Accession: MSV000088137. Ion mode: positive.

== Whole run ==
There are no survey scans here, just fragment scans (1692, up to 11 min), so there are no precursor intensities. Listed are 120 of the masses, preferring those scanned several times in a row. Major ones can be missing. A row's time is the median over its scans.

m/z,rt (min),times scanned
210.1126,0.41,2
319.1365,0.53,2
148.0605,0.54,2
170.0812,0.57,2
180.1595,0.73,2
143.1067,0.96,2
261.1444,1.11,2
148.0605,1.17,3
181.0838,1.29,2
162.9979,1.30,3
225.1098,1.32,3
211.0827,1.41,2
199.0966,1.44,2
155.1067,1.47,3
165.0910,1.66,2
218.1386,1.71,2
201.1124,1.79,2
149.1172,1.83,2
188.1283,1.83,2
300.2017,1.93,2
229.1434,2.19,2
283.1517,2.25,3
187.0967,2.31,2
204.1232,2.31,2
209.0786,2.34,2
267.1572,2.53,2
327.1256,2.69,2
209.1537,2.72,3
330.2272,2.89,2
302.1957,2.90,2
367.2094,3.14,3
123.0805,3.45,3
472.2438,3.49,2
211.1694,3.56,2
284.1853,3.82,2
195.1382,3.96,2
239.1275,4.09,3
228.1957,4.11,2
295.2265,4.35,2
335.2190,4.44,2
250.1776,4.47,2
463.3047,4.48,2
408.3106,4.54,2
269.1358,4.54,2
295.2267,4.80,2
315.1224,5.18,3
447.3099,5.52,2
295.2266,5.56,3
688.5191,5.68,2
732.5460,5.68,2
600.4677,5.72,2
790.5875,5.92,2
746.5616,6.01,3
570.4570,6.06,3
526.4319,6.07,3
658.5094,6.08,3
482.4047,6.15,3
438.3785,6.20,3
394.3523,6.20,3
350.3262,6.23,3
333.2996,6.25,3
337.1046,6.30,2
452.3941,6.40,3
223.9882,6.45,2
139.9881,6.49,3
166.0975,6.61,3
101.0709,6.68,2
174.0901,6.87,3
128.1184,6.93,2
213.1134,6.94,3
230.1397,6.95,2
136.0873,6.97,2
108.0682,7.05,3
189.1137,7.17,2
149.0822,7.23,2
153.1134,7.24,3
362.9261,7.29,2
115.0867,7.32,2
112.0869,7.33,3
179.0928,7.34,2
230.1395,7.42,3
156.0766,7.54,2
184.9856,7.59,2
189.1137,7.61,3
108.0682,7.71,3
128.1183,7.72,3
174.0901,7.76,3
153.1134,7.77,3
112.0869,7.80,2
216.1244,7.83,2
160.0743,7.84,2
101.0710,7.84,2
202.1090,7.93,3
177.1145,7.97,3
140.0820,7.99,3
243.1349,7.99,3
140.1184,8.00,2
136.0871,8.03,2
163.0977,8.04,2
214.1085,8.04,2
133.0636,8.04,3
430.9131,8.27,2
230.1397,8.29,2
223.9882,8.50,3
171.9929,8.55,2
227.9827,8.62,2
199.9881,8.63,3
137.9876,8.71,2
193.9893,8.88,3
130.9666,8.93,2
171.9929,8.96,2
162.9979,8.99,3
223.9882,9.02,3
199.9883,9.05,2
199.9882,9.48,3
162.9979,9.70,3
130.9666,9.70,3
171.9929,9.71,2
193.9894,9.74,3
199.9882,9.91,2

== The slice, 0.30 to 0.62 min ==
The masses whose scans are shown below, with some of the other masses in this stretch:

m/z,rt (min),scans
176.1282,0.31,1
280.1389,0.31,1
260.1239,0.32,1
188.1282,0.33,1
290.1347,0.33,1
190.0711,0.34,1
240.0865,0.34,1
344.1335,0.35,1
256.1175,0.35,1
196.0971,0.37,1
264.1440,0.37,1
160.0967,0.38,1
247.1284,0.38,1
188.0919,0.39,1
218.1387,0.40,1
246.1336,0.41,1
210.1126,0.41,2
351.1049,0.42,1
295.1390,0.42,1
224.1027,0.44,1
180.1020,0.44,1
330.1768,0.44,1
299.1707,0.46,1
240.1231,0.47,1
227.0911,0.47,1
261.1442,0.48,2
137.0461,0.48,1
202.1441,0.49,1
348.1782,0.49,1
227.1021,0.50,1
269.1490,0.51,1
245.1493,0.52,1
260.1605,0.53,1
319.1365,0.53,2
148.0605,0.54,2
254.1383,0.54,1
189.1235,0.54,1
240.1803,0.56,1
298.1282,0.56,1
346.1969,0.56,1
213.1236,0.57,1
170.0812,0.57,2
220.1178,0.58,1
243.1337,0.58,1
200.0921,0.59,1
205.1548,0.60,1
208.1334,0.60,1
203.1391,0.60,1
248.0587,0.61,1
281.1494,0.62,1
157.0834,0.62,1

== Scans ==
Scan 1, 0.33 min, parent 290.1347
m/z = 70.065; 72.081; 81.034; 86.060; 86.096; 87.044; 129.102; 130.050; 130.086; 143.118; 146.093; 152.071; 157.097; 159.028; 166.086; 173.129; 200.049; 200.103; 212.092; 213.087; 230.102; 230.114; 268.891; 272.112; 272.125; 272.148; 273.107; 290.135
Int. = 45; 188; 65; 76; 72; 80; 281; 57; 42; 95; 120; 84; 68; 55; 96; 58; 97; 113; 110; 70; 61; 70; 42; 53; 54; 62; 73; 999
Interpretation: Ion C11H20N3O6+, likely [M+H]+ of C11H19N3O6; structure open.
Peak formulas, by exact mass:
- 70.065 C4H8N+
- 72.081 C4H10N+
- 81.034 C5H5O+
- 86.060 C4H8NO+
- 86.096 C5H12N+
- 87.044 C4H7O2+
- 129.102 C6H13N2O+ (C5H7NO5 lost)
- 130.050 C5H8NO3+ (C6H12N2O3 lost)
- 130.086 C6H12NO2+ (C5H8N2O4 lost)
- 143.118 C7H15N2O+ (C4H5NO5 lost)
- 146.093 C5H12N3O2+ (C6H8O4 lost)
- 152.071 C8H10NO2+ (C3H10N2O4 lost)
- 157.097 C7H13N2O2+ (C4H7NO4 lost)
- 159.028 C4H5N3O4+•
- 166.086 C9H12NO2+ (C2H8N2O4 lost)
- 173.129 C8H17N2O2+ (C3H3NO4 lost)
- 200.103 C8H14N3O3+ (C3H6O3 lost)
- 212.092 C10H14NO4+ (CH6N2O2 lost)
- 213.087 C9H13N2O4+ (C2H7NO2 lost)
- 230.102 C10H16NO5+ (CH4N2O lost)
- 230.114 C9H16N3O4+ (C2H4O2 lost)
- 290.135 C11H20N3O6+ (precursor)

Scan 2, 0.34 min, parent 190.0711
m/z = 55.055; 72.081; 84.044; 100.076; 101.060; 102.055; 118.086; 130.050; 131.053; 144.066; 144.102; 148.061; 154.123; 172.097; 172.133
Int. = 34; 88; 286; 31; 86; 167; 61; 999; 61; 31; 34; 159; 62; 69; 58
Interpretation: [M+H]+, C7H11NO5, CC(=O)NC(CCC(=O)O)C(=O)O, N-acetyl-dl-glutamic acid [level 2]. Belongs to Carboxylic acids and derivatives.
Peak formulas, by exact mass:
- 72.081 C4H10N+ (C3H2O5 lost)
- 84.044 C4H6NO+ (C3H6O4 lost)
- 101.060 C5H9O2+ (C2H3NO3 lost)
- 102.055 C4H8NO2+ (C3H4O3 lost)
- 118.086 C5H12NO2+ (C2O3 lost)
- 130.050 C5H8NO3+ from *CC(NC(C)=O)C(=O)O
- 144.066 C6H10NO3+ (CH2O2 lost)
- 148.061 C5H10NO4+ (C2H2O lost)

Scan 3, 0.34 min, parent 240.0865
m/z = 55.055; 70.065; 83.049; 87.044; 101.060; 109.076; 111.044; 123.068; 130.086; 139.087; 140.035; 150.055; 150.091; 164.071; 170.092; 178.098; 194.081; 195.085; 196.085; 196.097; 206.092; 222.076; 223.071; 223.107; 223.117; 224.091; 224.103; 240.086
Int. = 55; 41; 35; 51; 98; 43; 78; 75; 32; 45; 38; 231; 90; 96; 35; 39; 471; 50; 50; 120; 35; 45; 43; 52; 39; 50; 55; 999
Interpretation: The ion is C11H14NO5+.
Peak formulas, by exact mass:
- 55.055 C4H7+ (C7H7NO5 lost)
- 70.065 C4H8N+ (C7H6O5 lost)
- 83.049 C5H7O+ (C6H7NO4 lost)
- 87.044 C4H7O2+ (C7H7NO3 lost)
- 101.060 C5H9O2+ (C6H5NO3 lost)
- 111.044 C6H7O2+ (C5H7NO3 lost)
- 123.068 C7H9NO+•
- 140.035 C6H6NO3+ (C5H8O2 lost)
- 150.055 C8H8NO2+ (C3H6O3 lost)
- 150.091 C9H12NO+ (C2H2O4 lost)
- 164.071 C9H10NO2+ (C2H4O3 lost)
- 194.081 C10H12NO3+ (CH2O2 lost)
- 196.097 C10H14NO3+ (CO2 lost)
- 222.076 C11H12NO4+ (H2O lost)
- 240.086 C11H14NO5+ (precursor)

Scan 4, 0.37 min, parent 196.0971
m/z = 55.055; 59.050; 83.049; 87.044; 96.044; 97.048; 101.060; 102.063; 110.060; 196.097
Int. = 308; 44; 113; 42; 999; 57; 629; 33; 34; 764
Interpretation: The ion is C10H14NO3+.
Peak formulas, by exact mass:
- 55.055 C4H7+ (C6H7NO3 lost)
- 59.050 C3H7O+ (C7H7NO2 lost)
- 83.049 C5H7O+ (C5H7NO2 lost)
- 87.044 C4H7O2+ (C6H7NO lost)
- 96.044 C5H6NO+ (C5H8O2 lost)
- 101.060 C5H9O2+ (C5H5NO lost)
- 196.097 C10H14NO3+ (precursor)
Candidates for C10H13NO3 [M+H]+, with the chance of each:
- 5-(4-oxo-1-pyridinyl)pentanoic acid, O=C(O)CCCCn1ccc(=O)cc1 14%
- O=C([O-])CCCC[n+]1cccc(O)c1 (in silico) 3%
- something else 83%

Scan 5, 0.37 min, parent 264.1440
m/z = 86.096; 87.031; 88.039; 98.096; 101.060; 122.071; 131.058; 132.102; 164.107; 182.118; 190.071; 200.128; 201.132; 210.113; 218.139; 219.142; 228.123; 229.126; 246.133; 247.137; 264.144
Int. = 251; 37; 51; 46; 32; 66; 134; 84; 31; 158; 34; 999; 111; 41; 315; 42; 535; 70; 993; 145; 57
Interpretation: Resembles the [M+H]+ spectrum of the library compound (CC(C)CC(NC(C=O)C(O)C(O)C(O)CO)C(=O)O, m/z 294.1547); the precursor differs by -CH2O. That gives C11H21NO6 ([M+H]+). The scaffold is a hypothesis.
Peak formulas, by exact mass:
- 86.096 C5H12N+ (C6H10O6 lost)
- 88.039 C3H6NO2+ (C8H16O4 lost)
- 98.096 C6H12N+ (C5H10O6 lost)
- 132.102 C6H14NO2+ (C5H8O4 lost)
- 164.107 C10H14NO+
- 182.118 C10H16NO2+
- 190.071 C7H12NO5+ (C4H10O lost)
- 200.128 C10H18NO3+ (CH2O2 + H2O lost)
- 210.113 C11H16NO3+ (3 H2O lost)
- 218.139 C10H20NO4+ (CH2O2 lost)
- 228.123 C11H18NO4+ (2 H2O lost)
- 246.133 C11H20NO5+ (H2O lost)
- 264.144 C11H22NO6+ (precursor)

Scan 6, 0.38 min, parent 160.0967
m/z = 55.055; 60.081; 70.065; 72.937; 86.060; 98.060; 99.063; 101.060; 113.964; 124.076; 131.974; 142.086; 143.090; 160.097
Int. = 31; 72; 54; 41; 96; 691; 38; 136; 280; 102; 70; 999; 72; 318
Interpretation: Ion C7H14NO3+, likely [M+H]+ of C7H13NO3; structure open.
Peak formulas, by exact mass:
- 60.081 C3H10N+ (C4H4O3 lost)
- 70.065 C4H8N+ (C3H6O3 lost)
- 86.060 C4H8NO+ (C3H6O2 lost)
- 98.060 C5H8NO+ (C2H6O2 lost)
- 101.060 C5H9O2+ (C2H5NO lost)
- 124.076 C7H10NO+ (2 H2O lost)
- 142.086 C7H12NO2+ (H2O lost)
- 160.097 C7H14NO3+ (precursor)
Candidates for C7H13NO3 [M+H]+, with the chance of each:
- 1-(2,3-dihydroxypropyl)pyrrolidin-2-one, O=C1CCCN1CC(O)CO (in silico) 12%
- something else 88%

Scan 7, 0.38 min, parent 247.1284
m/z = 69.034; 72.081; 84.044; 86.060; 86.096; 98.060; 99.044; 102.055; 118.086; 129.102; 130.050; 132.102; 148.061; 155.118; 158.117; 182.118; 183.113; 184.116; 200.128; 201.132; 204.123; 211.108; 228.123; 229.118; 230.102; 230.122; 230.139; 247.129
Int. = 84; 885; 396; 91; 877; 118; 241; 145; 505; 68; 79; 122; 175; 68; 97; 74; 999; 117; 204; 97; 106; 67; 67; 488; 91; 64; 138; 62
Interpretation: Ion C10H19N2O5+, likely [M+H]+ of C10H18N2O5; structure open. Likely class: Carboxylic acids and derivatives.
Peak formulas, by exact mass:
- 69.034 C4H5O+ (C6H14N2O4 lost)
- 72.081 C4H10N+ (C6H9NO5 lost)
- 84.044 C4H6NO+ (C6H13NO4 lost)
- 86.060 C4H8NO+ (C6H11NO4 lost)
- 86.096 C5H12N+ (C5H7NO5 lost)
- 98.060 C5H8NO+ (C5H11NO4 lost)
- 99.044 C5H7O2+ (C5H12N2O3 lost)
- 102.055 C4H8NO2+ (C6H11NO3 lost)
- 118.086 C5H12NO2+ (C5H7NO3 lost)
- 129.102 C6H13N2O+ (C4H6O4 lost)
- 130.050 C5H8NO3+ (C5H11NO2 lost)
- 132.102 C6H14NO2+ (C4H5NO3 lost)
- 148.061 C5H10NO4+ (C5H9NO lost)
- 155.118 C8H15N2O+ (C2H4O4 lost)
- 158.117 C8H16NO2+ (C2H3NO3 lost)
- 183.113 C9H15N2O2+ (CH2O2 + H2O lost)
- 204.123 C9H18NO4+ (HNCO lost)
- 211.108 C10H15N2O3+ (2 H2O lost)
- 229.118 C10H17N2O4+ (H2O lost)
- 230.102 C10H16NO5+ (NH3 lost)
- 247.129 C10H19N2O5+ (precursor)
Candidates for C10H18N2O5 [M+H]+, with the chance of each:
- H-glu-val-oh, CC(C)C(NC(=O)C(N)CCC(=O)O)C(=O)O 49%
- gamma-glutamylvaline, CC(C)C(NC(=O)CCC(N)C(=O)O)C(=O)O 9%
- something else 42%

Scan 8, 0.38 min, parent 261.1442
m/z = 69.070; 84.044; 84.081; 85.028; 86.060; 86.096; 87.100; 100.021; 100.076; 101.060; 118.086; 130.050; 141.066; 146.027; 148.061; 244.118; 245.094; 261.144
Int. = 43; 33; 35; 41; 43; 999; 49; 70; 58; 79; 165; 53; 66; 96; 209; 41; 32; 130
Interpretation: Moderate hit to Leu-Glu, CC(C)CC(N)C(=O)NC(CCC(=O)O)C(=O)O; C11H20N2O5 as [M+H]+. The formula is firmer than the structure. (Organic acids and derivatives / Carboxylic acids and derivatives).
Peak formulas, by exact mass:
- 69.070 C5H9+ (C6H12N2O5 lost)
- 84.044 C4H6NO+ (C7H15NO4 lost)
- 84.081 C5H10N+ (C6H11NO5 lost)
- 85.028 C4H5O2+ (C7H16N2O3 lost)
- 86.096 C5H12N+ (C6H9NO5 lost)
- 100.076 C5H10NO+ (C6H11NO4 lost)
- 118.086 C5H12NO2+ (C6H9NO3 lost)
- 130.050 C5H8NO3+ (C6H13NO2 lost)
- 148.061 C5H10NO4+ (C6H11NO lost)
- 261.144 C11H21N2O5+ (precursor)

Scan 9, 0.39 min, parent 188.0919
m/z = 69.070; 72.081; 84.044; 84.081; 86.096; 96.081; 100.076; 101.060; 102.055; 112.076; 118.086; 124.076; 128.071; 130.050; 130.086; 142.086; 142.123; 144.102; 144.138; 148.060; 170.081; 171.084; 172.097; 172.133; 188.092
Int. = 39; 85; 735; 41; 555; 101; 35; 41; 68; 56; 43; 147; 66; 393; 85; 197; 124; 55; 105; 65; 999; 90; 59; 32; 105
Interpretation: The ion is C8H14NO4+. Likely class: Carboxylic acids and derivatives.
Peak formulas, by exact mass:
- 72.081 C4H10N+ (C4H4O4 lost)
- 84.044 C4H6NO+ (C4H8O3 lost)
- 84.081 C5H10N+ (C3H4O4 lost)
- 86.096 C5H12N+ (C3H2O4 lost)
- 96.081 C6H10N+ (C2H4O4 lost)
- 101.060 C5H9O2+ (C3H5NO2 lost)
- 102.055 C4H8NO2+ (C4H6O2 lost)
- 112.076 C6H10NO+ (C2H4O3 lost)
- 118.086 C5H12NO2+ (C3H2O2 lost)
- 124.076 C7H10NO+ (CH2O2 + H2O lost)
- 128.071 C6H10NO2+ (C2H4O2 lost)
- 130.050 C5H8NO3+ (C3H6O lost)
- 130.086 C6H12NO2+ (C2H2O2 lost)
- 142.086 C7H12NO2+ (CH2O2 lost)
- 144.102 C7H14NO2+ (CO2 lost)
- 148.060 C5H10NO4+ (C3H4 lost)
- 170.081 C8H12NO3+ (H2O lost)
- 188.092 C8H14NO4+ (precursor)

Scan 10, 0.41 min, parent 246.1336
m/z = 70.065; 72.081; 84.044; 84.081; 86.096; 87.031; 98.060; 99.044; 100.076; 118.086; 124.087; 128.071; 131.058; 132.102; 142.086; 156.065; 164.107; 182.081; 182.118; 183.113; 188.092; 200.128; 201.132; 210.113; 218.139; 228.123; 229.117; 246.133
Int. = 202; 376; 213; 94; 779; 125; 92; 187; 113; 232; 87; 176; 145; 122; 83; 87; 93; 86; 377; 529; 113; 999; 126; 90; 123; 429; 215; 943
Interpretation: Appears at about the same time as scan 5, and together they fit one molecule, C11H21NO6, as [M+H]+ there and [M+H-H2O]+ here. So this ion is probably C11H20NO5+.
Peak formulas, by exact mass:
- 70.065 C4H8N+ (C7H12O5 lost)
- 72.081 C4H10N+ (C7H10O5 lost)
- 84.044 C4H6NO+ (C7H14O4 lost)
- 84.081 C5H10N+ (C6H10O5 lost)
- 86.096 C5H12N+ (C6H8O5 lost)
- 98.060 C5H8NO+ (C6H12O4 lost)
- 99.044 C5H7O2+ (C6H13NO3 lost)
- 100.076 C5H10NO+ (C6H10O4 lost)
- 118.086 C5H12NO2+ (C6H8O3 lost)
- 128.071 C6H10NO2+ (C5H10O3 lost)
- 132.102 C6H14NO2+ (C5H6O3 lost)
- 142.086 C7H12NO2+ (C4H8O3 lost)
- 156.065 C7H10NO3+ (C4H10O2 lost)
- 164.107 C10H14NO+
- 182.081 C9H12NO3+
- 182.118 C10H16NO2+ (CH2O2 + H2O lost)
- 188.092 C8H14NO4+ (C3H6O lost)
- 200.128 C10H18NO3+ (CH2O2 lost)
- 210.113 C11H16NO3+ (2 H2O lost)
- 218.139 C10H20NO4+ (CO lost)
- 228.123 C11H18NO4+ (H2O lost)
- 246.133 C11H20NO5+ (precursor)

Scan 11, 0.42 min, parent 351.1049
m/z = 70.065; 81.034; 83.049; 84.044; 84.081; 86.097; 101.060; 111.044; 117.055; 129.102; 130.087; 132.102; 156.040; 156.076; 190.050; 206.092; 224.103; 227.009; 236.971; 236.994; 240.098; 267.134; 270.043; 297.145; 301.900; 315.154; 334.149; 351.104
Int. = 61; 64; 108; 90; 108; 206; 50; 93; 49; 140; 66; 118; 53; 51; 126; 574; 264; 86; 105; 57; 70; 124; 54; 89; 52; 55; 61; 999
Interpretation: Low-mass fragments fit 156.076 C6H10N3O2+, 132.102 C6H14NO2+, 130.087 C6H12NO2+, 129.102 C6H13N2O+, 117.055 C5H9O3+, 111.044 C6H7O2+, 101.060 C5H9O2+, 86.097 C5H12N+, 84.081 C5H10N+, 84.044 C4H6NO+, 83.049 C5H7O+, 81.034 C5H5O+, 70.065 C4H8N+. Possible markers: 86.097 (leucine or isoleucine immonium), 84.081 (lysine or pipecolate immonium), 84.044 (glutamate or glutamine fragment).

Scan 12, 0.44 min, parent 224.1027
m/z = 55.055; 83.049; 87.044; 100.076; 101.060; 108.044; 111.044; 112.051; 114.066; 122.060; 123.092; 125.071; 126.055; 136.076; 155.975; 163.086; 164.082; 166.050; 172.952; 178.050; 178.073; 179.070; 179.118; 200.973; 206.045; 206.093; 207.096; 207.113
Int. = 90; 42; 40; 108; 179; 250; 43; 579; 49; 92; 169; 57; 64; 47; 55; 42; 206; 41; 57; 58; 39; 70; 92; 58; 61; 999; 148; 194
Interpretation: The ion is C10H14N3O3+.
Peak formulas, by exact mass:
- 55.055 C4H7+ (C6H7N3O3 lost)
- 83.049 C5H7O+ (C5H7N3O2 lost)
- 87.044 C4H7O2+ (C6H7N3O lost)
- 100.076 C5H10NO+ (C5H4N2O2 lost)
- 101.060 C5H9O2+ (C5H5N3O lost)
- 108.044 C6H6NO+ (C4H8N2O2 lost)
- 111.044 C6H7O2+ (C4H7N3O lost)
- 112.051 C4H6N3O+ (C6H8O2 lost)
- 114.066 C4H8N3O+ (C6H6O2 lost)
- 122.060 C7H8NO+ (C3H6N2O2 lost)
- 123.092 C7H11N2+ (C3H3NO3 lost)
- 125.071 C6H9N2O+ (C4H5NO2 lost)
- 126.055 C6H8NO2+ (C4H6N2O lost)
- 136.076 C8H10NO+ (C2H4N2O2 lost)
- 163.086 C9H11N2O+ (CH3NO2 lost)
- 164.082 C8H10N3O+ (C2H4O2 lost)
- 166.050 C8H8NO3+ (C2H6N2 lost)
- 178.050 C9H8NO3+ (CH6N2 lost)
- 206.093 C10H12N3O2+ (H2O lost)

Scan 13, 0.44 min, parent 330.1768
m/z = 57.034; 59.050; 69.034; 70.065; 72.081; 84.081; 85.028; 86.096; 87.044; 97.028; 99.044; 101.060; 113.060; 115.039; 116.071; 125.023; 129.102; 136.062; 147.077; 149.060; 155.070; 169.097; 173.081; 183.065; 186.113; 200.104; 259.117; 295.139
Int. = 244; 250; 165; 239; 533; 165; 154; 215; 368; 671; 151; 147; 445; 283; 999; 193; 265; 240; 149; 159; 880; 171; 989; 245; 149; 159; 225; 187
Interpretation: The ion is C12H28NO9+.
Peak formulas, by exact mass:
- 57.034 C3H5O+
- 59.050 C3H7O+
- 69.034 C4H5O+
- 85.028 C4H5O2+
- 87.044 C4H7O2+
- 97.028 C5H5O2+
- 99.044 C5H7O2+
- 101.060 C5H9O2+
- 113.060 C6H9O2+
- 115.039 C5H7O3+
- 125.023 C6H5O3+
- 149.060 C9H9O2+
- 155.070 C8H11O3+
- 173.081 C8H13O4+
- 183.065 C9H11O4+
- 186.113 C9H16NO3+
- 259.117 C12H19O6+
- 295.139 C12H23O8+ (H2O + NH3 lost)

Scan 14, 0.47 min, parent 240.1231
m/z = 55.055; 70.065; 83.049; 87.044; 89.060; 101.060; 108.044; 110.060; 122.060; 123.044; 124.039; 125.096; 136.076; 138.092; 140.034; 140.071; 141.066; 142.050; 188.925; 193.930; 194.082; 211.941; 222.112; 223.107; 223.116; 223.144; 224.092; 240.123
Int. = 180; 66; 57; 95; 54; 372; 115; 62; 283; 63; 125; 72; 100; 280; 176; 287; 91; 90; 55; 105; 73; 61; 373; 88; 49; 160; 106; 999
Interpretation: The ion is C12H18NO4+.
Peak formulas, by exact mass:
- 55.055 C4H7+ (C8H11NO4 lost)
- 70.065 C4H8N+ (C8H10O4 lost)
- 83.049 C5H7O+ (C7H11NO3 lost)
- 87.044 C4H7O2+ (C8H11NO2 lost)
- 89.060 C4H9O2+ (C8H9NO2 lost)
- 101.060 C5H9O2+ (C7H9NO2 lost)
- 108.044 C6H6NO+ (C6H12O3 lost)
- 110.060 C6H8NO+ (C6H10O3 lost)
- 122.060 C7H8NO+ (C5H10O3 lost)
- 123.044 C7H7O2+ (C5H11NO2 lost)
- 124.039 C6H6NO2+ (C6H12O2 lost)
- 125.096 C8H13O+ (C4H5NO3 lost)
- 136.076 C8H10NO+ (C4H8O3 lost)
- 138.092 C8H12NO+ (C4H6O3 lost)
- 140.034 C6H6NO3+ (C6H12O lost)
- 140.071 C7H10NO2+ (C5H8O2 lost)
- 142.050 C6H8NO3+ (C6H10O lost)
- 194.082 C10H12NO3+ (C2H6O lost)
- 222.112 C12H16NO3+ (H2O lost)
- 224.092 C11H14NO4+ (CH4 lost)
- 240.123 C12H18NO4+ (precursor)

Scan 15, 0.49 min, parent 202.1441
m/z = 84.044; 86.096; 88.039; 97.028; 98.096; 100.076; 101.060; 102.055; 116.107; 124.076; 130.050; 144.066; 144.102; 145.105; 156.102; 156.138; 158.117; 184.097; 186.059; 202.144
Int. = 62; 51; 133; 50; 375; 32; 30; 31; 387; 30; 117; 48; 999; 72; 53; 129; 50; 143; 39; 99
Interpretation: Ion C10H20NO3+, likely [M+H]+ of C10H19NO3; structure open. Likely class: Carboxylic acids and derivatives.
Peak formulas, by exact mass:
- 84.044 C4H6NO+ (C6H14O2 lost)
- 86.096 C5H12N+ (C5H8O3 lost)
- 88.039 C3H6NO2+ (C7H14O lost)
- 97.028 C5H5O2+
- 98.096 C6H12N+ (C4H8O3 lost)
- 116.107 C6H14NO+ (C4H6O2 lost)
- 130.050 C5H8NO3+ (C5H12 lost)
- 144.066 C6H10NO3+ (C4H10 lost)
- 144.102 C7H14NO2+ (C3H6O lost)
- 156.102 C8H14NO2+ (C2H6O lost)
- 156.138 C9H18NO+ (CH2O2 lost)
- 158.117 C8H16NO2+ (C2H4O lost)
- 202.144 C10H20NO3+ (precursor)
Candidates for C10H19NO3 [M+H]+, with the chance of each:
- CCC(C)C(NCCC(C)=O)C(=O)O (in silico) 5%
- CC(=O)CC(C)NC(C(=O)O)C(C)C 5%
- CC(=O)CCNC(CC(C)C)C(=O)O (in silico) 4%
- something else 86%

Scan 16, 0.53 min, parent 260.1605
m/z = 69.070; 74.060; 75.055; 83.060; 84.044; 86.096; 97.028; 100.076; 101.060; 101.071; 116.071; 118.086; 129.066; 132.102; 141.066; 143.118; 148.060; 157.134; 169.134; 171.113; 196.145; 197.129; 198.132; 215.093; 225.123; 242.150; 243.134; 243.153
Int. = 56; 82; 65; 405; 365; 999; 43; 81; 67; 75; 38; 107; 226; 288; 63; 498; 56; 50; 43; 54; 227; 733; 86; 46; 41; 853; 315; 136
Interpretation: Ion C11H22N3O4+, likely [M+H]+ of C11H21N3O4; structure open. Likely class: Carboxylic acids and derivatives.
Peak formulas, by exact mass:
- 69.070 C5H9+ (C6H13N3O4 lost)
- 74.060 C3H8NO+ (C8H14N2O3 lost)
- 75.055 C2H7N2O+ (C9H15NO3 lost)
- 83.060 C4H7N2+ (C7H15NO4 lost)
- 84.044 C4H6NO+ (C7H16N2O3 lost)
- 86.096 C5H12N+ (C6H10N2O4 lost)
- 97.028 C5H5O2+ (C6H17N3O2 lost)
- 100.076 C5H10NO+ (C6H12N2O3 lost)
- 101.060 C5H9O2+ (C6H13N3O2 lost)
- 101.071 C4H9N2O+ (C7H13NO3 lost)
- 118.086 C5H12NO2+ (C6H10N2O2 lost)
- 129.066 C5H9N2O2+ (C6H13NO2 lost)
- 132.102 C6H14NO2+ (C5H8N2O2 lost)
- 141.066 C6H9N2O2+ (C5H13NO2 lost)
- 143.118 C7H15N2O+ (C4H7NO3 lost)
- 148.060 C5H10NO4+ (C6H12N2 lost)
- 157.134 C8H17N2O+ (C3H5NO3 lost)
- 169.134 C9H17N2O+ (C2H5NO3 lost)
- 171.113 C8H15N2O2+ (C3H7NO2 lost)
- 196.145 C10H18N3O+ (CH2O2 + H2O lost)
- 197.129 C10H17N2O2+ (CH5NO2 lost)
- 225.123 C11H17N2O3+ (H2O + NH3 lost)
- 242.150 C11H20N3O3+ (H2O lost)
- 243.134 C11H19N2O4+ (NH3 lost)
Candidates for C11H21N3O4 [M+H]+, with the chance of each:
- Gln-Ile, CCC(C)C(NC(=O)C(N)CCC(N)=O)C(=O)O 10%
- Gln-Leu, CC(C)CC(NC(=O)C(N)CCC(N)=O)C(=O)O 6%
- something else 84%

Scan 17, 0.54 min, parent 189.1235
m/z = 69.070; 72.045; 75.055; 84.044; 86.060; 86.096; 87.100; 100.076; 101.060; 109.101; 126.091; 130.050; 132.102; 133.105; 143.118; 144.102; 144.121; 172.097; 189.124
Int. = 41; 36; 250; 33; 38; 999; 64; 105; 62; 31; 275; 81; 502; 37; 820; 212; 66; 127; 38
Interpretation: Ion C8H17N2O3+, likely [M+H]+ of C8H16N2O3; structure open. Likely class: Carboxylic acids and derivatives.
Peak formulas, by exact mass:
- 69.070 C5H9+ (C3H8N2O3 lost)
- 75.055 C2H7N2O+ (C6H10O2 lost)
- 86.096 C5H12N+ (C3H5NO3 lost)
- 100.076 C5H10NO+ (C3H7NO2 lost)
- 101.060 C5H9O2+ (C3H8N2O lost)
- 126.091 C7H12NO+ (CH5NO2 lost)
- 130.050 C5H8NO3+ (C3H9N lost)
- 132.102 C6H14NO2+ (C2H3NO lost)
- 143.118 C7H15N2O+ (CH2O2 lost)
- 144.102 C7H14NO2+ (CH3NO lost)
- 172.097 C8H14NO3+ (NH3 lost)
- 189.124 C8H17N2O3+ (precursor)
Candidates for C8H16N2O3 [M+H]+, with the chance of each:
- Gly-Ile, CCC(C)C(NC(=O)CN)C(=O)O 21%
- Gly-Leu, CC(C)CC(NC(=O)CN)C(=O)O 4%
- something else 75%

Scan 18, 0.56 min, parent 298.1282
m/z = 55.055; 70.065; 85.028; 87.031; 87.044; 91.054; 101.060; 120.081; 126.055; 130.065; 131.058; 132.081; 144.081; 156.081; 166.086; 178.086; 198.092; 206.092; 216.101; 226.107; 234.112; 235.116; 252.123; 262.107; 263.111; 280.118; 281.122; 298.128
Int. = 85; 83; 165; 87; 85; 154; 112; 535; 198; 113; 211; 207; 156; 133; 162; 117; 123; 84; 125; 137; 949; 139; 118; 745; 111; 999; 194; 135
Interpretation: Ion C14H20NO6+, likely [M+H]+ of C14H19NO6; structure open. Likely class: Carboxylic acids and derivatives.
Peak formulas, by exact mass:
- 55.055 C4H7+
- 70.065 C4H8N+
- 85.028 C4H5O2+
- 87.044 C4H7O2+
- 91.054 C7H7+
- 101.060 C5H9O2+ (C9H11NO4 lost)
- 120.081 C8H10N+ (C6H10O6 lost)
- 126.055 C6H8NO2+ (C8H12O4 lost)
- 130.065 C9H8N+ (C5H12O6 lost)
- 132.081 C9H10N+ (C5H10O6 lost)
- 144.081 C10H10N+ (C4H10O6 lost)
- 156.081 C11H10N+
- 166.086 C9H12NO2+ (C5H8O4 lost)
- 178.086 C10H12NO2+ (C4H8O4 lost)
- 198.092 C13H12NO+
- 216.101 C13H14NO2+
- 226.107 C11H16NO4+ (C3H4O2 lost)
- 234.112 C13H16NO3+ (CH2O2 + H2O lost)
- 252.123 C13H18NO4+ (CH2O2 lost)
- 262.107 C14H16NO4+ (2 H2O lost)
- 280.118 C14H18NO5+ (H2O lost)
- 298.128 C14H20NO6+ (precursor)
Candidates for C14H19NO6 [M+H]+, with the chance of each:
- O=C(O)C(Cc1ccccc1)NCC1(O)OCC(O)C1O 24%
- O=C(O)C(Cc1ccccc1)NCC(=O)C(O)C(O)CO 19%
- something else 57%

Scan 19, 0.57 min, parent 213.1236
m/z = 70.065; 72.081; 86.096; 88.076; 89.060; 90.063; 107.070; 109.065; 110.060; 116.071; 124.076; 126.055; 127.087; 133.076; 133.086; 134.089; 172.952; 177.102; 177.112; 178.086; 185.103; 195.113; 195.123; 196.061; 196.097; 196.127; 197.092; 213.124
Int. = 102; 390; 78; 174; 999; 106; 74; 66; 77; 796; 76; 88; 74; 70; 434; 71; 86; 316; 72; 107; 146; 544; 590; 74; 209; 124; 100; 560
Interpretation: Ion C10H17N2O3+, likely [M+H]+ of C10H16N2O3; structure open.
Peak formulas, by exact mass:
- 70.065 C4H8N+ (C6H9NO3 lost)
- 72.081 C4H10N+ (C6H7NO3 lost)
- 86.096 C5H12N+ (C5H5NO3 lost)
- 88.076 C4H10NO+ (C6H7NO2 lost)
- 89.060 C4H9O2+ (C6H8N2O lost)
- 107.070 C4H11O3+ (C6H6N2 lost)
- 109.065 C7H9O+ (C3H8N2O2 lost)
- 110.060 C6H8NO+ (C4H9NO2 lost)
- 116.071 C5H10NO2+ (C5H7NO lost)
- 124.076 C7H10NO+ (C3H7NO2 lost)
- 126.055 C6H8NO2+ (C4H9NO lost)
- 127.087 C6H11N2O+ (C4H6O2 lost)
- 133.076 C8H9N2+
- 133.086 C6H13O3+ (C4H4N2 lost)
- 177.102 C10H13N2O+ (2 H2O lost)
- 178.086 C10H12NO2+ (H2O + NH3 lost)
- 195.113 C10H15N2O2+ (H2O lost)
- 196.097 C10H14NO3+ (NH3 lost)
- 197.092 C9H13N2O3+ (CH4 lost)
- 213.124 C10H17N2O3+ (precursor)
Candidates for C10H16N2O3 [M+H]+, with the chance of each:
- OCCc1cnc(CCO)c(CCO)n1 (in silico) 13%
- something else 87%

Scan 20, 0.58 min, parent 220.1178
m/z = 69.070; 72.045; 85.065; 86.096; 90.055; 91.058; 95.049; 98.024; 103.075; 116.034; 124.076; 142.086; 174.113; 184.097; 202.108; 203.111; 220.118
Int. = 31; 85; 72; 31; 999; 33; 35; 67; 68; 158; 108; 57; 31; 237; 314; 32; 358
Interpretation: Neutral formula C9H17NO5 ([M+H]+); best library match pantothenic acid, SMILES CC(C)(CO)C(O)C(=O)NCCC(=O)O. Compound class: Organic oxygen compounds / Organooxygen compounds.
Peak formulas, by exact mass:
- 69.070 C5H9+ (C4H9NO5 lost)
- 72.045 C3H6NO+ (C6H12O4 lost)
- 85.065 C5H9O+ (C4H9NO4 lost)
- 86.096 C5H12N+ (C4H6O5 lost)
- 90.055 C3H8NO2+ (C6H10O3 lost)
- 95.049 C6H7O+
- 98.024 C4H4NO2+
- 103.075 C5H11O2+ from *C(O)C(C)(C)CO
- 116.034 C4H6NO3+ from *C(=O)NCCC(=O)O
- 124.076 C7H10NO+
- 142.086 C7H12NO2+ (C2H6O3 lost)
- 174.113 C8H16NO3+ (CH2O2 lost)
- 184.097 C9H14NO3+ (2 H2O lost)
- 202.108 C9H16NO4+ (H2O lost)
- 220.118 C9H18NO5+ (precursor)

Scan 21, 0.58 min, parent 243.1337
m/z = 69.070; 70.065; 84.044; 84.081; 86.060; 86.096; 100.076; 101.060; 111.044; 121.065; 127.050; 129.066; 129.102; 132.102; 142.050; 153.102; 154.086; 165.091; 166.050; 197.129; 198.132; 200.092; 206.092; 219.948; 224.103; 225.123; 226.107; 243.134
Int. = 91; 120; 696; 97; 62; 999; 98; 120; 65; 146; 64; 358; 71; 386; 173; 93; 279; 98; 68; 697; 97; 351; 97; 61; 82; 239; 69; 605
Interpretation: Appears at about the same time as scan 16, and together they fit one molecule, C11H21N3O4, as [M+H]+ there and [M+H-NH3]+ here. The ion is then C11H19N2O4+.
Peak formulas, by exact mass:
- 69.070 C5H9+ (C6H10N2O4 lost)
- 70.065 C4H8N+ (C7H11NO4 lost)
- 84.044 C4H6NO+ (C7H13NO3 lost)
- 84.081 C5H10N+ (C6H9NO4 lost)
- 86.060 C4H8NO+ (C7H11NO3 lost)
- 86.096 C5H12N+ (C6H7NO4 lost)
- 100.076 C5H10NO+ (C6H9NO3 lost)
- 101.060 C5H9O2+ (C6H10N2O2 lost)
- 111.044 C6H7O2+ (C5H12N2O2 lost)
- 121.065 C8H9O+ (C3H10N2O3 lost)
- 127.050 C5H7N2O2+ (C6H12O2 lost)
- 129.066 C5H9N2O2+ (C6H10O2 lost)
- 129.102 C6H13N2O+ (C5H6O3 lost)
- 132.102 C6H14NO2+ (C5H5NO2 lost)
- 142.050 C6H8NO3+ (C5H11NO lost)
- 153.102 C8H13N2O+ (C3H6O3 lost)
- 154.086 C8H12NO2+ (C3H7NO2 lost)
- 165.091 C10H13O2+ (CH6N2O2 lost)
- 166.050 C8H8NO3+
- 197.129 C10H17N2O2+ (CH2O2 lost)
- 200.092 C9H14NO4+ (C2H5N lost)
- 225.123 C11H17N2O3+ (H2O lost)
- 226.107 C11H16NO4+ (NH3 lost)
- 243.134 C11H19N2O4+ (precursor)

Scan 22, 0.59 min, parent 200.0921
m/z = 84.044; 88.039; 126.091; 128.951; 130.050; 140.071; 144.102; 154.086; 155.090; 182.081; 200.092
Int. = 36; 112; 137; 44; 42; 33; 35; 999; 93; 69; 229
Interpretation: Best ion formula, uncertain: C9H14NO4+. Likely class: Carboxylic acids and derivatives.
Peak formulas, by exact mass:
- 88.039 C3H6NO2+ (C6H8O2 lost)
- 126.091 C7H12NO+ (C2H2O3 lost)
- 130.050 C5H8NO3+ (C4H6O lost)
- 154.086 C8H12NO2+ (CH2O2 lost)
- 182.081 C9H12NO3+ (H2O lost)
- 200.092 C9H14NO4+ (precursor)

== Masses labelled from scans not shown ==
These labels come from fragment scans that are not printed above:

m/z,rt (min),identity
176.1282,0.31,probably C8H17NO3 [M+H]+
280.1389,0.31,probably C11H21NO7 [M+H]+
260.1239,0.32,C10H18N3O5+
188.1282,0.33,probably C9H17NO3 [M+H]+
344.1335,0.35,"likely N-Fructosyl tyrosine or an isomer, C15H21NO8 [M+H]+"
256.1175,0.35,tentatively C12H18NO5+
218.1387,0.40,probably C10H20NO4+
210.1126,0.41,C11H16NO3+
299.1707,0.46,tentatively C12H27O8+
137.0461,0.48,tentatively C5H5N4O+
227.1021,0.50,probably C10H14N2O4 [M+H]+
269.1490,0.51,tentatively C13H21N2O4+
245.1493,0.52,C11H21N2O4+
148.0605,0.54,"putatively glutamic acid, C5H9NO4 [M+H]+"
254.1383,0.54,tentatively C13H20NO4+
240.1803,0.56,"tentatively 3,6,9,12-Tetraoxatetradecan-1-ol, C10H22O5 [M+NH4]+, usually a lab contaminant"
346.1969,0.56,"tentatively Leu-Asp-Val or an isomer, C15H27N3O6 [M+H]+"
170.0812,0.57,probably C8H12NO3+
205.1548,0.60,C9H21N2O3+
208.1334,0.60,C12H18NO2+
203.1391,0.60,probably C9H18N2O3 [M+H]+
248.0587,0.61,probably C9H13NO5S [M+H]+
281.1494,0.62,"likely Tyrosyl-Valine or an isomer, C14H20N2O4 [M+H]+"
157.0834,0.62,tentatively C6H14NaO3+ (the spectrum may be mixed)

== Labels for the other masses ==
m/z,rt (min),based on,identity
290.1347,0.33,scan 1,probably C11H19N3O6 [M+H]+
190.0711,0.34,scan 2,"putatively N-acetyl-dl-glutamic acid, C7H11NO5 [M+H]+"
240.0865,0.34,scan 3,C11H14NO5+
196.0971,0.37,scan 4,C10H14NO3+
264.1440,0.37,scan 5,probably C11H21NO6 [M+H]+
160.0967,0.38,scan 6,probably C7H13NO3 [M+H]+
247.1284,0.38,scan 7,probably C10H18N2O5 [M+H]+
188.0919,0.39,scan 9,C8H14NO4+
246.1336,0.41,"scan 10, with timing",probably [M+H-H2O]+ of the molecule that gives 264.1440 (C11H21NO6)
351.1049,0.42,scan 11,unlabelled
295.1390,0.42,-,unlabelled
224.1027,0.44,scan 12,C10H14N3O3+
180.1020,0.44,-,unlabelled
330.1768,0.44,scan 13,C12H28NO9+
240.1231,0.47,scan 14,C12H18NO4+
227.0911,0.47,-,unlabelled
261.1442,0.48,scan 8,"tentatively Leu-Glu or an isomer, C11H20N2O5 [M+H]+"
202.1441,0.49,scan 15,probably C10H19NO3 [M+H]+
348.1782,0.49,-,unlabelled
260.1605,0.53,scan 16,probably C11H21N3O4 [M+H]+
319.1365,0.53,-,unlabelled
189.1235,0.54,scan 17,probably C8H16N2O3 [M+H]+
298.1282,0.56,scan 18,probably C14H19NO6 [M+H]+
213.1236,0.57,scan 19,probably C10H16N2O3 [M+H]+
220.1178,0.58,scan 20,"putatively pantothenic acid, C9H17NO5 [M+H]+"
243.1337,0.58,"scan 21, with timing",probably [M+H-NH3]+ of the molecule that gives 260.1605 (C11H21N3O4)
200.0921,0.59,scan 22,tentatively C9H14NO4+

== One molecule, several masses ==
- At 0.37 min, 2 masses probably come from one molecule, C11H21NO6: 264.1440 [M+H]+ and 246.1336 [M+H-H2O]+.
- At 0.53 min, 2 masses probably come from one molecule, C11H21N3O4: 260.1605 [M+H]+ and 243.1337 [M+H-NH3]+.